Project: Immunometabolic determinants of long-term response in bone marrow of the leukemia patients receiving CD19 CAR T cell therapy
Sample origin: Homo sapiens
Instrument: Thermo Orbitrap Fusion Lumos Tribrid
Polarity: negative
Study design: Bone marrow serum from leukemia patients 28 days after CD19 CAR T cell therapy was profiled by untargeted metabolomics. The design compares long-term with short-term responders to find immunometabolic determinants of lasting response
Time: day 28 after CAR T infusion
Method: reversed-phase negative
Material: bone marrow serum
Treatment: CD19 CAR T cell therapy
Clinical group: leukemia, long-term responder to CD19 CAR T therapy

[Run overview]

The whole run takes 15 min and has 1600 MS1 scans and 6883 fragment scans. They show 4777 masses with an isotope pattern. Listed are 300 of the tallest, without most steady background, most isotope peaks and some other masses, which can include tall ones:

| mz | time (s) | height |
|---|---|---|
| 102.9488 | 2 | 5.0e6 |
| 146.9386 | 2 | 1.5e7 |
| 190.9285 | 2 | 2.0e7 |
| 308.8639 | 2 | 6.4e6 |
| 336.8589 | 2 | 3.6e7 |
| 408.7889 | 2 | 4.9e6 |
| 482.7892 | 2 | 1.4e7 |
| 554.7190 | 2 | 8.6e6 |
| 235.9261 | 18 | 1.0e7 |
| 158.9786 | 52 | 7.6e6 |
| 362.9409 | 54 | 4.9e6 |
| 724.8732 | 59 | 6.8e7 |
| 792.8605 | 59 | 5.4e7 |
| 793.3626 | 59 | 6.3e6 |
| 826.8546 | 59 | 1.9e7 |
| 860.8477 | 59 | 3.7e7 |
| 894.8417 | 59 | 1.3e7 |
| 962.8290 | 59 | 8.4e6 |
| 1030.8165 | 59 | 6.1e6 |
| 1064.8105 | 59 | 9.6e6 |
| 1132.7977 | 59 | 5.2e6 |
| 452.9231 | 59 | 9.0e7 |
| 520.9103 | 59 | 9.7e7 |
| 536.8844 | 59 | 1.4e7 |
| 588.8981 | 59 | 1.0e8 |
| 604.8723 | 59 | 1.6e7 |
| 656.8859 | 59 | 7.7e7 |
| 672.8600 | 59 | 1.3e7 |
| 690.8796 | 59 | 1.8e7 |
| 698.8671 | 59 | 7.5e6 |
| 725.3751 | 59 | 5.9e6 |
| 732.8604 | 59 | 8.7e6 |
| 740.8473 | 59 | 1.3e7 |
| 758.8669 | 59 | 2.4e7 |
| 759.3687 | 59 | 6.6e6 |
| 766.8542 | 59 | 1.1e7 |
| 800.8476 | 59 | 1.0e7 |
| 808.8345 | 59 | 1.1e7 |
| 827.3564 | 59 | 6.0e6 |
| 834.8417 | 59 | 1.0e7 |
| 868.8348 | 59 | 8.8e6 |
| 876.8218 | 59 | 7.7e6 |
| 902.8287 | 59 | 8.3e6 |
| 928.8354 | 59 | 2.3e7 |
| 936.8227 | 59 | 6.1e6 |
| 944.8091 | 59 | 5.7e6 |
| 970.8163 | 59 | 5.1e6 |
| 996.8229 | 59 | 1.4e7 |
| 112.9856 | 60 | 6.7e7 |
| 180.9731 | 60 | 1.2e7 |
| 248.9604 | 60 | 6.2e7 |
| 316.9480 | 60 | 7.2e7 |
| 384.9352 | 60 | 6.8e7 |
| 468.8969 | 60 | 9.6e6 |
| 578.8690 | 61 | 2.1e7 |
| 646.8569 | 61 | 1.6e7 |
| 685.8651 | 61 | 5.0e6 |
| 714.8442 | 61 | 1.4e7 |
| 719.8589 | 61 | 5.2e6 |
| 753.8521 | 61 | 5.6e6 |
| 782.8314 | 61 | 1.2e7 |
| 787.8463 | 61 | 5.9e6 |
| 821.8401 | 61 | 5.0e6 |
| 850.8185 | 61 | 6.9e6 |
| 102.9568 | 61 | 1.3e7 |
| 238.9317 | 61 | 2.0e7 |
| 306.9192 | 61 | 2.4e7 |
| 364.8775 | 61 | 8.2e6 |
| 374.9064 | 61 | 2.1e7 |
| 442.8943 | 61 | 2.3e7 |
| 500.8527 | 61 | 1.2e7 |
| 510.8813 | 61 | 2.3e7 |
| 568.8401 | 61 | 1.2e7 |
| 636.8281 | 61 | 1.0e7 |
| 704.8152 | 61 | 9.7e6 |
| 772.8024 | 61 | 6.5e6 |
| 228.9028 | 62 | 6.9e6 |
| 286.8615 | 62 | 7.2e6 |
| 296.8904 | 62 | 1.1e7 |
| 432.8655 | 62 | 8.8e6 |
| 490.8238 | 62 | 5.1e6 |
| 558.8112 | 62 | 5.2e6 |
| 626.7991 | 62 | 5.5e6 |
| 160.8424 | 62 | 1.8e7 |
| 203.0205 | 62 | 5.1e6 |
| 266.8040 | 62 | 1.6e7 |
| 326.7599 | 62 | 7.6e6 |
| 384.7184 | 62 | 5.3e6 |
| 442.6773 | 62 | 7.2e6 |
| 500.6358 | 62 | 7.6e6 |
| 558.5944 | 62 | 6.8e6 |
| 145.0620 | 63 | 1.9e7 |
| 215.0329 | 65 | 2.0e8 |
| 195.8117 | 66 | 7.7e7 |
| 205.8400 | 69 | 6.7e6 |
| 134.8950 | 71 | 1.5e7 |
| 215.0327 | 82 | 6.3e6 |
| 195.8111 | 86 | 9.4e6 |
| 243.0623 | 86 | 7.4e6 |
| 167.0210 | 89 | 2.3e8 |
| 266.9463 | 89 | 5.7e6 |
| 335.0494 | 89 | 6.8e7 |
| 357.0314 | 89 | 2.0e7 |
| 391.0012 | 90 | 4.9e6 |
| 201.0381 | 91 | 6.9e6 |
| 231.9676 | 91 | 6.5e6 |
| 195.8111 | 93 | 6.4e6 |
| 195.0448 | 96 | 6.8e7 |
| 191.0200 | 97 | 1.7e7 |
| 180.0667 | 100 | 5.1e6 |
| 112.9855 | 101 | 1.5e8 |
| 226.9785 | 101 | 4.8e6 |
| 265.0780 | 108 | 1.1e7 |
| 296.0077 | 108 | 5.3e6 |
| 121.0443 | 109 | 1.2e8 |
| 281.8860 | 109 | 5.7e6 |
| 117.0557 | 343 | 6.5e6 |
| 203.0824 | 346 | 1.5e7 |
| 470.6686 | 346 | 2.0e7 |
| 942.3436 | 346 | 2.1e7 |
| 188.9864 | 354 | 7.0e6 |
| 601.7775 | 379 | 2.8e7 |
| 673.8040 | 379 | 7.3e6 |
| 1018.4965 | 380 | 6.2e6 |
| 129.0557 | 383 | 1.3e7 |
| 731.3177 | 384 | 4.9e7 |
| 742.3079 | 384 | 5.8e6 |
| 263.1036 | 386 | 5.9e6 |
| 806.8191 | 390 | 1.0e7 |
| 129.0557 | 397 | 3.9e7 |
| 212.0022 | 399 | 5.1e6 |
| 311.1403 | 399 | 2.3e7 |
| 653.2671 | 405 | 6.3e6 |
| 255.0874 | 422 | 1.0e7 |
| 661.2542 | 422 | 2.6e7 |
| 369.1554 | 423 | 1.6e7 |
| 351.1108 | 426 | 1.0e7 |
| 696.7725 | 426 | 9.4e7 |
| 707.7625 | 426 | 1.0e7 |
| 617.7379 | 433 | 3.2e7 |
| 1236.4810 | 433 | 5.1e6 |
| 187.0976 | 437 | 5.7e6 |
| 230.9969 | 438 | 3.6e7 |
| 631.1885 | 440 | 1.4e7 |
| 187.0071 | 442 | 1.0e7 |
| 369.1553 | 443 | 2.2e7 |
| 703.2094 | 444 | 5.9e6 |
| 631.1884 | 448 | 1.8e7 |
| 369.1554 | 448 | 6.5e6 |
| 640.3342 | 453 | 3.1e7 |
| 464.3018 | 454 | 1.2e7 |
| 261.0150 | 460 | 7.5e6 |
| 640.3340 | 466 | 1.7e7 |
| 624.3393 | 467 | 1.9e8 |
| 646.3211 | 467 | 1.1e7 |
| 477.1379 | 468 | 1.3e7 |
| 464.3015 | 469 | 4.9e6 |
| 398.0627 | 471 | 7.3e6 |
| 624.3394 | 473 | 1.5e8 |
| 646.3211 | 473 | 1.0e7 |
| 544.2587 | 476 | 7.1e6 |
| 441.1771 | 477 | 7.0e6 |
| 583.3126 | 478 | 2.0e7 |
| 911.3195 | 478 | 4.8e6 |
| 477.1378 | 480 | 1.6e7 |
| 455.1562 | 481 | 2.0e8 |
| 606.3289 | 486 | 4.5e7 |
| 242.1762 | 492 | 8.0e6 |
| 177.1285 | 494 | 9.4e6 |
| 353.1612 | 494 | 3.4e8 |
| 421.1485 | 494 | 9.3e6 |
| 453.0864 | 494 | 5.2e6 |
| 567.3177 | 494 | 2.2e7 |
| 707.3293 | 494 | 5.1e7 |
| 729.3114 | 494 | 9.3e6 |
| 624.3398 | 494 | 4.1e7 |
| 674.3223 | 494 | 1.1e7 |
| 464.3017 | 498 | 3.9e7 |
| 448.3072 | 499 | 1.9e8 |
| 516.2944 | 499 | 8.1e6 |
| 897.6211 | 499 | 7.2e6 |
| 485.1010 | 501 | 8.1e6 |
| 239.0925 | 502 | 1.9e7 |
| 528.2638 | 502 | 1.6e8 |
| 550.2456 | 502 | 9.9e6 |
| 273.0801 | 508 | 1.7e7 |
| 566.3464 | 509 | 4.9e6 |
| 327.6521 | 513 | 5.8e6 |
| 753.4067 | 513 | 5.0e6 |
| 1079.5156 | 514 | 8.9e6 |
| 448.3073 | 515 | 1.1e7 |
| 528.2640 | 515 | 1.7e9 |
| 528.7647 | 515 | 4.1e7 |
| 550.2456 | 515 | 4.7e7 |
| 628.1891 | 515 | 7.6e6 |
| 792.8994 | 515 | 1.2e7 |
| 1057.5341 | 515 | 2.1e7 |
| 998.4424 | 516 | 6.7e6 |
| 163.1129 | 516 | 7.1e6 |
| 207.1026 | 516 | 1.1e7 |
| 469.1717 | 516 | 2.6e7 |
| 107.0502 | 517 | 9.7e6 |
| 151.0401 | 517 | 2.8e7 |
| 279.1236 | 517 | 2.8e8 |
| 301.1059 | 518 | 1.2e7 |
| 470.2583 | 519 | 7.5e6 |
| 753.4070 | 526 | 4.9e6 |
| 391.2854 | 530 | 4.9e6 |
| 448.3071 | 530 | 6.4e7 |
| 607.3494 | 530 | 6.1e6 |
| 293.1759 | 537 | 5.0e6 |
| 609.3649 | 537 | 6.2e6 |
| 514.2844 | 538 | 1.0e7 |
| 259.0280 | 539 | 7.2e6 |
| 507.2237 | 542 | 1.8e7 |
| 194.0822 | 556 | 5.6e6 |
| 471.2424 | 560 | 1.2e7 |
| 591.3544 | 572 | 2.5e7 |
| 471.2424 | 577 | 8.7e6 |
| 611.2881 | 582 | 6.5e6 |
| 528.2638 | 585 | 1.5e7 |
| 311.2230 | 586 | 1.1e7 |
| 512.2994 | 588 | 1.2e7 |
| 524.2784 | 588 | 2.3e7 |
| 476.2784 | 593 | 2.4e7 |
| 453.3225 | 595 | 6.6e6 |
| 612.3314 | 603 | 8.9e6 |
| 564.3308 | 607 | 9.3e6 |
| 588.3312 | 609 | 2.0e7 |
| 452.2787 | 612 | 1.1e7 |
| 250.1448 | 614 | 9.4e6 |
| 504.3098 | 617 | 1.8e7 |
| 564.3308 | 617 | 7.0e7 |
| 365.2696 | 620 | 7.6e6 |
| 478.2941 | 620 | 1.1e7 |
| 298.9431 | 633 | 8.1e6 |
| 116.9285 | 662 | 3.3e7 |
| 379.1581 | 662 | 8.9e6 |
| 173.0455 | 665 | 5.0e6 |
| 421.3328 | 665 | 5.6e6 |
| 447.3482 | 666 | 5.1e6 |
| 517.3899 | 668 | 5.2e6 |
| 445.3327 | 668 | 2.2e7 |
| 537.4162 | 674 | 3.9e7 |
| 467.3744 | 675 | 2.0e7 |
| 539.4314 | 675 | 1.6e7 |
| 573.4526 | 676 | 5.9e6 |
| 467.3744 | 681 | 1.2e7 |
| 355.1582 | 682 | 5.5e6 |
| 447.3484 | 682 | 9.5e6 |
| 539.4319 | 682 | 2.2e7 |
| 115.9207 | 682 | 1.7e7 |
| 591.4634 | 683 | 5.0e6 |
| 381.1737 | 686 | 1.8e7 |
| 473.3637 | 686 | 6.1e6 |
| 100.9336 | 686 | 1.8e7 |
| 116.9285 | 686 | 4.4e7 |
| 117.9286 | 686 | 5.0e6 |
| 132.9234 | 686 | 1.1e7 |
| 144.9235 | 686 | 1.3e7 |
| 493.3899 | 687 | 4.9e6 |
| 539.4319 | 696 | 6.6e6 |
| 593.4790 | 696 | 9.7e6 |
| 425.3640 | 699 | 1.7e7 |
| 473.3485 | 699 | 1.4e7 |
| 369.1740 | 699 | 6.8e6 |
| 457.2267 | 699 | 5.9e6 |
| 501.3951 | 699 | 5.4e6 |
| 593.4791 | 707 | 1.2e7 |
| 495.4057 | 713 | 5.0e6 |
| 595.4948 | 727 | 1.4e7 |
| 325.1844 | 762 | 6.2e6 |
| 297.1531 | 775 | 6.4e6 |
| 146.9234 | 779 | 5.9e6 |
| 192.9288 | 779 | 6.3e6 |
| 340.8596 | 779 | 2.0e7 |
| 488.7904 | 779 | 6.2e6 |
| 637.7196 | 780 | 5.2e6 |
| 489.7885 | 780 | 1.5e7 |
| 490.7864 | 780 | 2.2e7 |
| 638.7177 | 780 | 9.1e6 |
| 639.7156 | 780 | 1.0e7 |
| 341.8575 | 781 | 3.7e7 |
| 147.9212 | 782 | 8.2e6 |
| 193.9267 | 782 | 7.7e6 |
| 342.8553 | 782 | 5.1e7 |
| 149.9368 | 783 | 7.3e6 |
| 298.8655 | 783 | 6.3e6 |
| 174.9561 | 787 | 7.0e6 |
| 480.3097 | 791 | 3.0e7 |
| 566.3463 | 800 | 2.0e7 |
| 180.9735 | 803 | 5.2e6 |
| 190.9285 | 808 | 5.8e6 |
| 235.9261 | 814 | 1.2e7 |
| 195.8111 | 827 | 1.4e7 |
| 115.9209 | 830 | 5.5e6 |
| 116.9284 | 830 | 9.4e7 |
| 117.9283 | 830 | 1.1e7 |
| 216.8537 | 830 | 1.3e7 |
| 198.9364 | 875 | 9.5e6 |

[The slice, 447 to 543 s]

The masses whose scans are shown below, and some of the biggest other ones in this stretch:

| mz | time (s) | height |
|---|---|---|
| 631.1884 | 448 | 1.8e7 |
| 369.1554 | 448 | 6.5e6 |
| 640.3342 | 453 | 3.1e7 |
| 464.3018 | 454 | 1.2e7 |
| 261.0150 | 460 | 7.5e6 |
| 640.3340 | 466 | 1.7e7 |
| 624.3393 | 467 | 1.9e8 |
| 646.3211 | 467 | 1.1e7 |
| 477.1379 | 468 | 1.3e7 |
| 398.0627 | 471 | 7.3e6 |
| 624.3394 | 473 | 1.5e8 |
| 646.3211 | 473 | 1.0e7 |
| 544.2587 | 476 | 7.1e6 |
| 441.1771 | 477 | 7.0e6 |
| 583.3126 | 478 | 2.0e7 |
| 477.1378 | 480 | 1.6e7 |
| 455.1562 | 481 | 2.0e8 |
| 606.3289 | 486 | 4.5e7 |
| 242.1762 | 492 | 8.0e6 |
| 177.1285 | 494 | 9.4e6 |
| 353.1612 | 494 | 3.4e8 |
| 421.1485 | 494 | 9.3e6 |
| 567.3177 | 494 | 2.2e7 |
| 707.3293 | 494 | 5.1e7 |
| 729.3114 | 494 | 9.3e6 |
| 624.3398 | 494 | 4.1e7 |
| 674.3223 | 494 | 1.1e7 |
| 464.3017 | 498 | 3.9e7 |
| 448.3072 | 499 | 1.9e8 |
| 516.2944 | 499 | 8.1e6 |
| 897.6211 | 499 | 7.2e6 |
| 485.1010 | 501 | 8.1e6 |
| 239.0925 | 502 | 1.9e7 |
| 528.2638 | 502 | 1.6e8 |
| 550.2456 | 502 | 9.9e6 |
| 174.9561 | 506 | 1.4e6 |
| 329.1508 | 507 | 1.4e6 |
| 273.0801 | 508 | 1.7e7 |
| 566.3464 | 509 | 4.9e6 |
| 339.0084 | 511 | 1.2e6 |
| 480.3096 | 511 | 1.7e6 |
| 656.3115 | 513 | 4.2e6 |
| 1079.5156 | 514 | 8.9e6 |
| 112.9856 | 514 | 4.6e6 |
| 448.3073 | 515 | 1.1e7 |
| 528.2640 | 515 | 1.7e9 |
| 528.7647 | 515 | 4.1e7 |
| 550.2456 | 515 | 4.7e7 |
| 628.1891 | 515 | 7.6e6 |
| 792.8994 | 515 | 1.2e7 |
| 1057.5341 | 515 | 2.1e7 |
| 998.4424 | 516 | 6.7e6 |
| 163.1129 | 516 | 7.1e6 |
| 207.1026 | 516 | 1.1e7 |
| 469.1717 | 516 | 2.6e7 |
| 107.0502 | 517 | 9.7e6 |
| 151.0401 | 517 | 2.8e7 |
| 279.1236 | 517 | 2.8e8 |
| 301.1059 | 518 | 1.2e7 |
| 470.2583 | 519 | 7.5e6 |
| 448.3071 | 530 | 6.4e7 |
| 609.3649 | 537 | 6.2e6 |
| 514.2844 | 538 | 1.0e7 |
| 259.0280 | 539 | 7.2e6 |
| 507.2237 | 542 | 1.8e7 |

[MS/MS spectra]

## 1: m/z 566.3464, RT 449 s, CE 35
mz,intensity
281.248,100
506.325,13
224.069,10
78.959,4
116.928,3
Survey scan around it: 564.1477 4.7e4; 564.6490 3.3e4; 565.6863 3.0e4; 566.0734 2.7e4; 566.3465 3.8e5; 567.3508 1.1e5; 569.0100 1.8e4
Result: [M+HCOO]- of LPC 18:1, C26H52NO7P (rule-based lipid annotation). Double-bond position and branching are not determined.
Assigned peaks:
78.959: O3P-
224.069: C7H15NO5P-
281.248: C18H33O2-

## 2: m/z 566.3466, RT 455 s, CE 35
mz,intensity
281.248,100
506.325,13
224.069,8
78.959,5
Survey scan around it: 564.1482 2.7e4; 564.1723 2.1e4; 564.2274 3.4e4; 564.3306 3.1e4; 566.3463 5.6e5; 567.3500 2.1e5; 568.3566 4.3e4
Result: Level 3: LPC 18:1 | C26H52NO7P | [M+HCOO]-.
Assigned peaks:
78.959: O3P-
224.069: C7H15NO5P-
281.248: C18H33O2-

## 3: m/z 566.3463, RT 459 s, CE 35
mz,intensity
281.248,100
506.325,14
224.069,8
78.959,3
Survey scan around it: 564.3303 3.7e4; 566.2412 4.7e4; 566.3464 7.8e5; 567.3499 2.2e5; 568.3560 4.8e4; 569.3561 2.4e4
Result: LPC 18:1, C26H52NO7P, [M+HCOO]-; lysophosphatidylcholine by its class-specific fragments.
Assigned peaks:
224.069: C7H15NO5P-
281.248: C18H33O2-

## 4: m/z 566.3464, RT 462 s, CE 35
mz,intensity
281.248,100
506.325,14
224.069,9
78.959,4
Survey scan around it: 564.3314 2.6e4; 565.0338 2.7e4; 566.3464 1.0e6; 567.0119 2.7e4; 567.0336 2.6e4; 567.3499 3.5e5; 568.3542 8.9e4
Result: lysophosphatidylcholine; LPC 18:1; C26H52NO7P; [M+HCOO]-.
Assigned peaks:
224.069: C7H15NO5P-
281.248: C18H33O2-

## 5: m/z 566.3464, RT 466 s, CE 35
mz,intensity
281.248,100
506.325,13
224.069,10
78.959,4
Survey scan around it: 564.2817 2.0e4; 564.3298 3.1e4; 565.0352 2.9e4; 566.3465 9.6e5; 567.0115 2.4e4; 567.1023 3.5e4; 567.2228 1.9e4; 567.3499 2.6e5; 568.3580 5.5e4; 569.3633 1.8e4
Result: [M+HCOO]- of LPC 18:1, C26H52NO7P (rule-based lipid annotation).
Assigned peaks:
78.959: O3P-
224.069: C7H15NO5P-
281.248: C18H33O2-

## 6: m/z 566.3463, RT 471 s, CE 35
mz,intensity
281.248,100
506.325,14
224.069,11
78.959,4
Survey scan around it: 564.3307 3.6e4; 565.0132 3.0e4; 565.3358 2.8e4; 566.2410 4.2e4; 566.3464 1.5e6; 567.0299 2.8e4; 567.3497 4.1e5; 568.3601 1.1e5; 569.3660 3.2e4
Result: [M+HCOO]- of LPC 18:1, C26H52NO7P (rule-based lipid annotation). The chain is known only by its carbons and double bonds.
Assigned peaks:
224.069: C7H15NO5P-
281.248: C18H33O2-

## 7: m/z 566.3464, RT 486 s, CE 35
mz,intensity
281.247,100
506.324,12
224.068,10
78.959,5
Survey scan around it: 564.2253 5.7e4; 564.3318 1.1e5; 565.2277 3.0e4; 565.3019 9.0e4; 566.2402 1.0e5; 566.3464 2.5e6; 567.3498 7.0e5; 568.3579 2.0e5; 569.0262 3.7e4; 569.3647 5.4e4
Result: LPC 18:1, C26H52NO7P, [M+HCOO]-; lysophosphatidylcholine by its class-specific fragments. The chain is known only by its carbons and double bonds.
Assigned peaks:
78.959: O3P-
224.068: C7H15NO5P-
281.247: C18H33O2-
506.324: C25H49NO7P- (loss of C2H4O2)

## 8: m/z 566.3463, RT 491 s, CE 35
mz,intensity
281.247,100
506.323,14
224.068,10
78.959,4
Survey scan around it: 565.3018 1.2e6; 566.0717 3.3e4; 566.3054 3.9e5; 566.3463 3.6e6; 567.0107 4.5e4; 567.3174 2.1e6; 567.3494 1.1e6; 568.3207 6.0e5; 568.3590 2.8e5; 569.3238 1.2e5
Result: [M+HCOO]- of LPC 18:1, C26H52NO7P (rule-based lipid annotation).
Assigned peaks:
224.068: C7H15NO5P-
281.247: C18H33O2-
506.323: C25H49NO7P- (loss of C2H4O2)

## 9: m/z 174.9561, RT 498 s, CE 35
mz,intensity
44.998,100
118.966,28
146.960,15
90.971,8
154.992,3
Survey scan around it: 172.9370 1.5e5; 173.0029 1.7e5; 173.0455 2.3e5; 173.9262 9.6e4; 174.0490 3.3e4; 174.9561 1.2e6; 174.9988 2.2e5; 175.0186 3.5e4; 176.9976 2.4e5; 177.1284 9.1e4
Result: Reads as inorganic or metal-containing ion. (p = 0.80)

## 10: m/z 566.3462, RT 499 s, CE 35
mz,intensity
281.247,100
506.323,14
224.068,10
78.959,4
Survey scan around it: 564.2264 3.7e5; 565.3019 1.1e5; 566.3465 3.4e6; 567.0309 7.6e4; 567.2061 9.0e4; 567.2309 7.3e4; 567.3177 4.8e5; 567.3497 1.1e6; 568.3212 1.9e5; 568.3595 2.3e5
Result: Lipid: LPC 18:1 (C26H52NO7P, [M+HCOO]-). Double-bond position and branching are not determined.
Assigned peaks:
224.068: C7H15NO5P-
281.247: C18H33O2-
506.323: C25H49NO7P- (loss of C2H4O2)

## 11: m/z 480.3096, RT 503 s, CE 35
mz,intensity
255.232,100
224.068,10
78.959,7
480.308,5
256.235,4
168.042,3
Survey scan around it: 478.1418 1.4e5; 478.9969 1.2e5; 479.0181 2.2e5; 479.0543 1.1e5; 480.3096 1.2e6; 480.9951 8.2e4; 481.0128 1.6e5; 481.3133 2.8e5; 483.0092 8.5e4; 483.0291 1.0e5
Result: C23H47NO7P-; most likely C23H48NO7P as [M-H]-. No structure assigned. (p = 0.99). Class: Glycerophospholipids.
Assigned peaks:
78.959: O3P-
224.068: C7H15NO5P-
255.232: C16H31O2-
480.308: C23H47NO7P- (precursor)

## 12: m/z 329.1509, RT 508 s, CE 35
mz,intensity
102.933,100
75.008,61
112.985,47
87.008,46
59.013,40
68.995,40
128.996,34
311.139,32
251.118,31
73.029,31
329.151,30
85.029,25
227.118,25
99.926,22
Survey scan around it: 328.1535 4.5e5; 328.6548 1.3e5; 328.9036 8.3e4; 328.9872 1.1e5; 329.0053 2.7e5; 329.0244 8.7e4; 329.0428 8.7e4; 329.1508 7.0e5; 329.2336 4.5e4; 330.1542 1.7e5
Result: Precursor loses H2O to 311.139. The spectrum may be mixed.

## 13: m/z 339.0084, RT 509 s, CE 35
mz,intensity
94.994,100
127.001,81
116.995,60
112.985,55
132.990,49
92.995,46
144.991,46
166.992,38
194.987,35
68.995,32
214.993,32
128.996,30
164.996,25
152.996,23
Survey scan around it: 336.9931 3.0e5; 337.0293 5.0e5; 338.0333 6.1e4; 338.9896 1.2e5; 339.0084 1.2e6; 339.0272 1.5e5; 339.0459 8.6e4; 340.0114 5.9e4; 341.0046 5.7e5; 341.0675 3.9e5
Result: Unknown.

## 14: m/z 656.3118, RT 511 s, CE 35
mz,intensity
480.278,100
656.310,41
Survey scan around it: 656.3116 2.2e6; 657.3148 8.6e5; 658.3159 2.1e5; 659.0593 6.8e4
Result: C32H50NO11S-; most likely C32H51NO11S as [M-H]-. No structure assigned. (p = 0.86).
Chance of each structure for C32H51NO11S [M-H]-:
CC(CCC(=O)NCCS(=O)(=O)O)C1CCC2C3CC=C4CC(OC5OC(C(=O)O)C(O)C(O)C5O)CCC4(C)C3CCC12C (in silico) 0.20
none of these 0.80

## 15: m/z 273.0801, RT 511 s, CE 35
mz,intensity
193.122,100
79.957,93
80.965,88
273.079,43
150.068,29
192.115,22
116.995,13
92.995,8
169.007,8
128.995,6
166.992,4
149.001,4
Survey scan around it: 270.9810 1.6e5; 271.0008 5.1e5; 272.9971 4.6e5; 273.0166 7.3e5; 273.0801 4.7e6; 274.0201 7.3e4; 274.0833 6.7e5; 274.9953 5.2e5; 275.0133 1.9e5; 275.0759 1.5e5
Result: C12H17O5S-; most likely C12H18O5S as [M-H]-. No structure assigned. (p = 1.00).
Assigned peaks:
80.965: HO3S-
150.068: C9H10O2-•
192.115: C12H16O2-•
193.122: C12H17O2- (loss of SO3)
273.079: C12H17O5S- (precursor)
Chance of each structure for C12H18O5S [M-H]-:
[4-hydroxy-3,5-di(propan-2-yl)phenyl] hydrogen sulfate, CC(C)c1cc(OS(=O)(=O)O)cc(C(C)C)c1O 0.09
CC(C)c1cc(OS(=O)(=O)O)c(C(C)C)cc1O (in silico) 0.05
CC(C)c1cc(O)cc(C(C)C)c1OS(=O)(=O)O (in silico) 0.03
none of these 0.83

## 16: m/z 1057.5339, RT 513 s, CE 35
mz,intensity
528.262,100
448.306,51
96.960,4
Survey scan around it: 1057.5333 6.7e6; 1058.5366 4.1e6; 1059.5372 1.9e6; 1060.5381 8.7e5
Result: Composition C52H85N2O16S2-; not identified further. Another ion of the same compound would help confirm this. Some main peaks are unassigned, so the spectrum may be mixed.

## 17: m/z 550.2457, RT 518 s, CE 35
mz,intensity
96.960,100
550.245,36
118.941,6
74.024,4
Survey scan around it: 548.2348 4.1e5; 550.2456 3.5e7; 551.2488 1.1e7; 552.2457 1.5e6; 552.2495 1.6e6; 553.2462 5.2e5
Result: C26H41NNaO8S-; most likely C26H43NO8S as [M+Na-2H]-. No structure assigned. Another ion of the same compound would help confirm this. (p = 0.92).
Assigned peaks:
74.024: C2H4NO2-
96.960: HO4S-
550.245: C26H41NNaO8S- (precursor)

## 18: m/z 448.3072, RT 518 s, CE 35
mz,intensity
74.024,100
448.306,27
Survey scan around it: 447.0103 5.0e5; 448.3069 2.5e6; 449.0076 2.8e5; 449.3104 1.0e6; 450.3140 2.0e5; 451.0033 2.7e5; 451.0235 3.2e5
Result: Appears at about the same time as scan 16, whose fragments include this mass, so it may be a piece formed before the scan. From this scan alone: Likely Glycoursodeoxycholic acid, CC(CCC(=O)NCC(=O)O)C1CCC2C3C(O)CC4CC(O)CCC4(C)C3CCC12C or a close isomer (C26H43NO5, [M-H]-). (p = 0.84).
Assigned peaks:
74.024: C2H4NO2-
448.306: C26H42NO5- (precursor)

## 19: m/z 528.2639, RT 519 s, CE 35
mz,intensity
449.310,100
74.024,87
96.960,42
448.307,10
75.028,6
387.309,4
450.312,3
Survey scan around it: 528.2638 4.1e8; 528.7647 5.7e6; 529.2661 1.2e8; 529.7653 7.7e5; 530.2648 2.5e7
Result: Elutes with scan 17, and the two masses fit one molecule, C26H43NO8S, as [M+Na-2H]- there and [M-H]- here. So this ion is probably C26H42NO8S-.
Assigned peaks:
74.024: C2H4NO2-
96.960: HO4S-

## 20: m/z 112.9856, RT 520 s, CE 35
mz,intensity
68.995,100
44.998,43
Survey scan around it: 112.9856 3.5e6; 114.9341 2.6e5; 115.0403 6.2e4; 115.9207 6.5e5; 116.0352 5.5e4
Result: [M-H]- of C2HF3O2, probably Trifluoroacetic acid, O=C(O)C(F)(F)F. (p = 0.81).
Assigned peaks:
68.995: CF3- (loss of CO2)
Chance of each structure for C2HF3O2 [M-H]-:
Trifluoroacetic acid, O=C(O)C(F)(F)F 0.81
none of these 0.19

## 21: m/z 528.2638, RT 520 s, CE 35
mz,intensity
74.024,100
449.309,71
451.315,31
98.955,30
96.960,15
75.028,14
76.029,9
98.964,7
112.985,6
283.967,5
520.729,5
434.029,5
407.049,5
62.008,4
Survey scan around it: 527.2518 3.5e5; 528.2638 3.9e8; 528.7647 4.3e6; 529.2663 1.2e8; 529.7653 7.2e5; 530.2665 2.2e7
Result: Appears at about the same time as scan 17, and the two masses fit one molecule, C26H43NO8S, as [M+Na-2H]- there and [M-H]- here. That would make the ion C26H42NO8S-.

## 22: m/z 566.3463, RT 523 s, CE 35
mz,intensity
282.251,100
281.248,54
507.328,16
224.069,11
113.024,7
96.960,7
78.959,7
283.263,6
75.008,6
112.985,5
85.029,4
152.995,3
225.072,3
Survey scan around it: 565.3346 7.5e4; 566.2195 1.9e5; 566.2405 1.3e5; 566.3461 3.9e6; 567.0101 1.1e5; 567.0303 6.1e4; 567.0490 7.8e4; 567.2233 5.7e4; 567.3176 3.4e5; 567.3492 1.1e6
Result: Composition C27H53NO9P-; not identified further. Some main peaks are unassigned, so the spectrum may be mixed.

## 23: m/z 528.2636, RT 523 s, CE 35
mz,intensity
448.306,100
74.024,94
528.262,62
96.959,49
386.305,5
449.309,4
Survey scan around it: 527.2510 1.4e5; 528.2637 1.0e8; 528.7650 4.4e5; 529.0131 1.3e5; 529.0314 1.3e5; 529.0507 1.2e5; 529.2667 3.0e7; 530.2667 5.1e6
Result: Appears at about the same time as scan 17, and the two masses fit one molecule, C26H43NO8S, as [M+Na-2H]- there and [M-H]- here. The ion is then C26H42NO8S-.
Assigned peaks:
74.024: C2H4NO2-
96.959: HO4S-
386.305: C25H40NO2-
528.262: C26H42NO8S- (precursor)

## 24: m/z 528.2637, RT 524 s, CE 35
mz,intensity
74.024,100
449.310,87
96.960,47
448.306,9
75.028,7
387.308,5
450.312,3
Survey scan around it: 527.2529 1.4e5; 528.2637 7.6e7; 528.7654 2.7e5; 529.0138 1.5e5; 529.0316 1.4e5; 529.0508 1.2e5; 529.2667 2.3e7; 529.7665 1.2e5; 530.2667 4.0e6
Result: Comes out with scan 17, and together they fit one molecule, C26H43NO8S, as [M+Na-2H]- there and [M-H]- here. [M-H]- of C26H43NO8S; a weak lead is CC(CCC(=O)NCC(=O)O)C1CCC2C3C(O)CC4CC(OS(=O)(=O)O)CCC4(C)C3CCC12C or something close to it. (p = 0.50).
Assigned peaks:
74.024: C2H4NO2-
96.960: HO4S-
Chance of each structure for C26H43NO8S [M-H]-:
CC(CCC(=O)NCC(=O)O)C1CCC2C3C(O)CC4CC(OS(=O)(=O)O)CCC4(C)C3CCC12C 0.19
glycochenodeoxycholic acid 7-sulfate, CC(CCC(=O)NCC(=O)O)C1CCC2C3C(OS(=O)(=O)O)CC4CC(O)CCC4(C)C3CCC12C 0.14
none of these 0.67

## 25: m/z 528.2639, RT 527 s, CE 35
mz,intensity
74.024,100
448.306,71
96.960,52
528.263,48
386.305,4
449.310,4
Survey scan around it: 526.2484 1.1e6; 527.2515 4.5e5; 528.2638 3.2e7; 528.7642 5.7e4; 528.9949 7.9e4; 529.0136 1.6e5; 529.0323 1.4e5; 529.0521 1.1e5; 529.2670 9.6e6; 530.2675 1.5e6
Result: Elutes with scan 17, and together they fit one molecule, C26H43NO8S, as [M+Na-2H]- there and [M-H]- here. [M-H]- of C26H43NO8S; a weak lead is CC(CCC(=O)NCC(=O)O)C1CCC2C3C(O)CC4CC(OS(=O)(=O)O)CCC4(C)C3CCC12C or something close to it. (p = 0.51).
Assigned peaks:
74.024: C2H4NO2-
96.960: HO4S-
386.305: C25H40NO2-
528.263: C26H42NO8S- (precursor)
Chance of each structure for C26H43NO8S [M-H]-:
CC(CCC(=O)NCC(=O)O)C1CCC2C3C(O)CC4CC(OS(=O)(=O)O)CCC4(C)C3CCC12C 0.25
glycochenodeoxycholic acid 7-sulfate, CC(CCC(=O)NCC(=O)O)C1CCC2C3C(OS(=O)(=O)O)CC4CC(O)CCC4(C)C3CCC12C 0.12
glycodeoxycholic acid 3-sulfate, CC(CCC(=O)NCC(=O)O)C1CCC2C3CCC4CC(OS(=O)(=O)O)CCC4(C)C3CC(O)C12C 0.05
none of these 0.58

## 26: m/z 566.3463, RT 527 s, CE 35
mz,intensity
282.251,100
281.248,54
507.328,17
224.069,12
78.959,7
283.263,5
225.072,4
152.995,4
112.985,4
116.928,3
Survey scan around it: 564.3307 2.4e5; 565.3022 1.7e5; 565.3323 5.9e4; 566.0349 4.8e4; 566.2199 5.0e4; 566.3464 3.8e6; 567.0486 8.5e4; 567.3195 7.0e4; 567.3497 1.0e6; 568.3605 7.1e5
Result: Composition C27H53NO9P-; not identified further. Some main peaks are unassigned, so the spectrum may be mixed.

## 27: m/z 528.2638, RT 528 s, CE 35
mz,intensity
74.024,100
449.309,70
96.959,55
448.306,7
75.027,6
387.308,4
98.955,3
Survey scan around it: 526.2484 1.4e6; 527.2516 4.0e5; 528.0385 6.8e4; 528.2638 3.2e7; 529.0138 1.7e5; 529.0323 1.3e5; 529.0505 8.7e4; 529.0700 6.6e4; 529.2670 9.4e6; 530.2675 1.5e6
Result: Appears at about the same time as scan 17, and the two masses fit one molecule, C26H43NO8S, as [M+Na-2H]- there and [M-H]- here. [M-H]- of C26H43NO8S; a weak lead is CC(CCC(=O)NCC(=O)O)C1CCC2C3C(O)CC4CC(OS(=O)(=O)O)CCC4(C)C3CCC12C or something close to it. (p = 0.50).
Assigned peaks:
74.024: C2H4NO2-
96.959: HO4S-
Chance of each structure for C26H43NO8S [M-H]-:
CC(CCC(=O)NCC(=O)O)C1CCC2C3C(O)CC4CC(OS(=O)(=O)O)CCC4(C)C3CCC12C 0.19
glycochenodeoxycholic acid 7-sulfate, CC(CCC(=O)NCC(=O)O)C1CCC2C3C(OS(=O)(=O)O)CC4CC(O)CCC4(C)C3CCC12C 0.14
none of these 0.67

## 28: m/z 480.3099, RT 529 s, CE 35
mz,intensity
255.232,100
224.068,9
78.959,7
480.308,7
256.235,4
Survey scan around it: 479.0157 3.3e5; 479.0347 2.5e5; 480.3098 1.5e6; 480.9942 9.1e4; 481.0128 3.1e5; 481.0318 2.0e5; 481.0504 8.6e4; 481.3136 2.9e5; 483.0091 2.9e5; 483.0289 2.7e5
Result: C23H47NO7P-; most likely C23H48NO7P as [M-H]-. No structure assigned. (p = 0.99).
Assigned peaks:
78.959: O3P-
224.068: C7H15NO5P-
255.232: C16H31O2-
480.308: C23H47NO7P- (precursor)

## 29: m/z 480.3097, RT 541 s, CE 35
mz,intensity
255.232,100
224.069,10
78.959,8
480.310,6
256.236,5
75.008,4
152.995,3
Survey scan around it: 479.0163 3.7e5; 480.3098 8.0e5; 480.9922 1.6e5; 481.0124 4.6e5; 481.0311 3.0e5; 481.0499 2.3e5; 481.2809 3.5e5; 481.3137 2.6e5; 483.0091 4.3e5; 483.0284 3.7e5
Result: C23H47NO7P-; most likely C23H48NO7P as [M-H]-. No structure assigned. (p = 0.99) The spectrum may be mixed.
Assigned peaks:
78.959: O3P-
224.069: C7H15NO5P-
255.232: C16H31O2-
480.310: C23H47NO7P- (precursor)

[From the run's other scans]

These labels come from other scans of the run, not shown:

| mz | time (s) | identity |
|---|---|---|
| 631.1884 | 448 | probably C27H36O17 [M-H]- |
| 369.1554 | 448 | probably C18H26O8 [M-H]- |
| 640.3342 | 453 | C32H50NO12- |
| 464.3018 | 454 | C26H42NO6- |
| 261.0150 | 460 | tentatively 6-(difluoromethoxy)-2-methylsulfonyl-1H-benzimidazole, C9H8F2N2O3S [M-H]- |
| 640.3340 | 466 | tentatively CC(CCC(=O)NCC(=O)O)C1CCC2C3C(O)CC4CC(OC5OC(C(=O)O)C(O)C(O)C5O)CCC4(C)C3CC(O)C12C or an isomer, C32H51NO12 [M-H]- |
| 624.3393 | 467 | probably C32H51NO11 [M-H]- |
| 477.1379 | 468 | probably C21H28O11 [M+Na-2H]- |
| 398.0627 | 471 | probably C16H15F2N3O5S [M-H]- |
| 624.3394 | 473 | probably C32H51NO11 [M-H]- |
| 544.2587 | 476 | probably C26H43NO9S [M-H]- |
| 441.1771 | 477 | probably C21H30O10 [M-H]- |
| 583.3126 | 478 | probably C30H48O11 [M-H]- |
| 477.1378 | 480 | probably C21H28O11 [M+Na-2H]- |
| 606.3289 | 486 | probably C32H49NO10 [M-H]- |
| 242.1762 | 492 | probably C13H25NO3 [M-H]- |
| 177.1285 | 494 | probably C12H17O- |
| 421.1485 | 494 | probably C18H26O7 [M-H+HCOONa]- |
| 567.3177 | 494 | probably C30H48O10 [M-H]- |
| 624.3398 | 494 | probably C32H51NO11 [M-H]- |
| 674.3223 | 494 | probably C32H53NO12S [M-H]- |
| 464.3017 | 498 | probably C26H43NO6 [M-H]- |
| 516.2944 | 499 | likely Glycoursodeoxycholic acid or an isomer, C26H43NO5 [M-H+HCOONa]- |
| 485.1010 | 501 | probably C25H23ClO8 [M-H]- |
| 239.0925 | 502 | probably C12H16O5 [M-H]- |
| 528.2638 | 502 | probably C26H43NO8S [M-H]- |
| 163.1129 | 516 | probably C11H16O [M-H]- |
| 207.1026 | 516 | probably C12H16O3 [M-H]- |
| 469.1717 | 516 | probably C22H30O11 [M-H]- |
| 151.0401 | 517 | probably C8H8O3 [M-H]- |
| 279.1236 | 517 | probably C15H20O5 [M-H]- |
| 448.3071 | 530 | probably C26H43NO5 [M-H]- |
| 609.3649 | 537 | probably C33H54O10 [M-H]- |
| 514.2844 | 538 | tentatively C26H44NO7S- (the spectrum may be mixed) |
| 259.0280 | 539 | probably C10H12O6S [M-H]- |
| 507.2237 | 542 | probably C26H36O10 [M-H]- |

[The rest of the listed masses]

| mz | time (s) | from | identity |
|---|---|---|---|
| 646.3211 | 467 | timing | probably [M+Na-2H]- of the molecule that gives 624.3393 (C32H51NO11) |
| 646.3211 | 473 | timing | probably [M+Na-2H]- of the molecule that gives 624.3394 (C32H51NO11) |
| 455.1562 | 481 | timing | probably [M-H]- of the molecule that gives 477.1378 (C21H28O11) |
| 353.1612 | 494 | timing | probably [M-H]- of the molecule that gives 421.1485 (C18H26O7) |
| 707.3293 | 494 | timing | probably [2M-H]- of the molecule that gives 421.1485 (C18H26O7) |
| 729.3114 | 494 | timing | probably [2M+Na-2H]- of the molecule that gives 421.1485 (C18H26O7) |
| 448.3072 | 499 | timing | probably [M-H]- of the molecule that gives 516.2944 (likely Glycoursodeoxycholic acid or an isomer) |
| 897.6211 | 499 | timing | probably [2M-H]- of the molecule that gives 516.2944 (likely Glycoursodeoxycholic acid or an isomer) |
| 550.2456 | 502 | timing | probably [M+Na-2H]- of the molecule that gives 528.2638 (C26H43NO8S) |
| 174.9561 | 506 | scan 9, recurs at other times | probably an inorganic or metal-containing ion (perhaps background, or a peak's tail) |
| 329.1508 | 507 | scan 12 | unassigned |
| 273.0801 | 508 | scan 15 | probably C12H18O5S [M-H]- |
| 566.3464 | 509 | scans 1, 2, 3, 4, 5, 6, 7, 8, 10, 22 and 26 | LPC 18:1, C26H52NO7P [M+HCOO]- |
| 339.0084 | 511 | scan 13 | unassigned |
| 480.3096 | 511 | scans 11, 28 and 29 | probably C23H48NO7P [M-H]- |
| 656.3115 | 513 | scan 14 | probably C32H51NO11S [M-H]- |
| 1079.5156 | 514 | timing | probably [2M+Na-2H]- of the molecule that gives 528.2640 (C26H43NO8S) |
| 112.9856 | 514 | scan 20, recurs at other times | likely Trifluoroacetic acid, C2HF3O2 [M-H]-, usually a lab contaminant (perhaps background, or a peak's tail) |
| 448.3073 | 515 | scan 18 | likely Glycoursodeoxycholic acid or an isomer, C26H43NO5 [M-H]- |
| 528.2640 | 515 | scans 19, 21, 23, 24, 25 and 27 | tentatively CC(CCC(=O)NCC(=O)O)C1CCC2C3C(O)CC4CC(OS(=O)(=O)O)CCC4(C)C3CCC12C or an isomer, C26H43NO8S [M-H]- |
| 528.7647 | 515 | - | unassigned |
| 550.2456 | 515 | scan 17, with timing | probably [M+Na-2H]- of the molecule that gives 528.2640 (C26H43NO8S) |
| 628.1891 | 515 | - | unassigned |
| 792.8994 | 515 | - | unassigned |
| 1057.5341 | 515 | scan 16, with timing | probably [2M-H]- of the molecule that gives 528.2640 (C26H43NO8S) |
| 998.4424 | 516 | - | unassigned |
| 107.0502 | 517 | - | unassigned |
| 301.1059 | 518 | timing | probably [M+Na-2H]- of the molecule that gives 279.1236 (C15H20O5) |
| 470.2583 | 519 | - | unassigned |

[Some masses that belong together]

- At 467 s, 2 masses probably come from one molecule, C32H51NO11: 624.3393 [M-H]- and 646.3211 [M+Na-2H]-.
- At 473 s, 2 masses probably come from one molecule, C32H51NO11: 624.3394 [M-H]- and 646.3211 [M+Na-2H]-.
- At 480 s, 2 masses probably come from one molecule, C21H28O11: 477.1378 [M+Na-2H]- and 455.1562 [M-H]-.
- At 494 s, 4 masses probably come from one molecule, C18H26O7: 421.1485 [M-H+HCOONa]-, 353.1612 [M-H]-, 707.3293 [2M-H]- and 729.3114 [2M+Na-2H]-.
- At 499 s, 3 masses probably come from one molecule, likely Glycoursodeoxycholic acid or an isomer (C26H43NO5): 516.2944 [M-H+HCOONa]-, 448.3072 [M-H]- and 897.6211 [2M-H]-.
- At 502 s, 2 masses probably come from one molecule, C26H43NO8S: 528.2638 [M-H]- and 550.2456 [M+Na-2H]-.
- At 515 s, 4 masses probably come from one molecule, tentatively CC(CCC(=O)NCC(=O)O)C1CCC2C3C(O)CC4CC(OS(=O)(=O)O)CCC4(C)C3CCC12C or an isomer (C26H43NO8S): 528.2640 [M-H]-, 550.2456 [M+Na-2H]-, 1057.5341 [2M-H]- and 1079.5156 [2M+Na-2H]-.
- At 517 s, 2 masses probably come from one molecule, C15H20O5: 279.1236 [M-H]- and 301.1059 [M+Na-2H]-.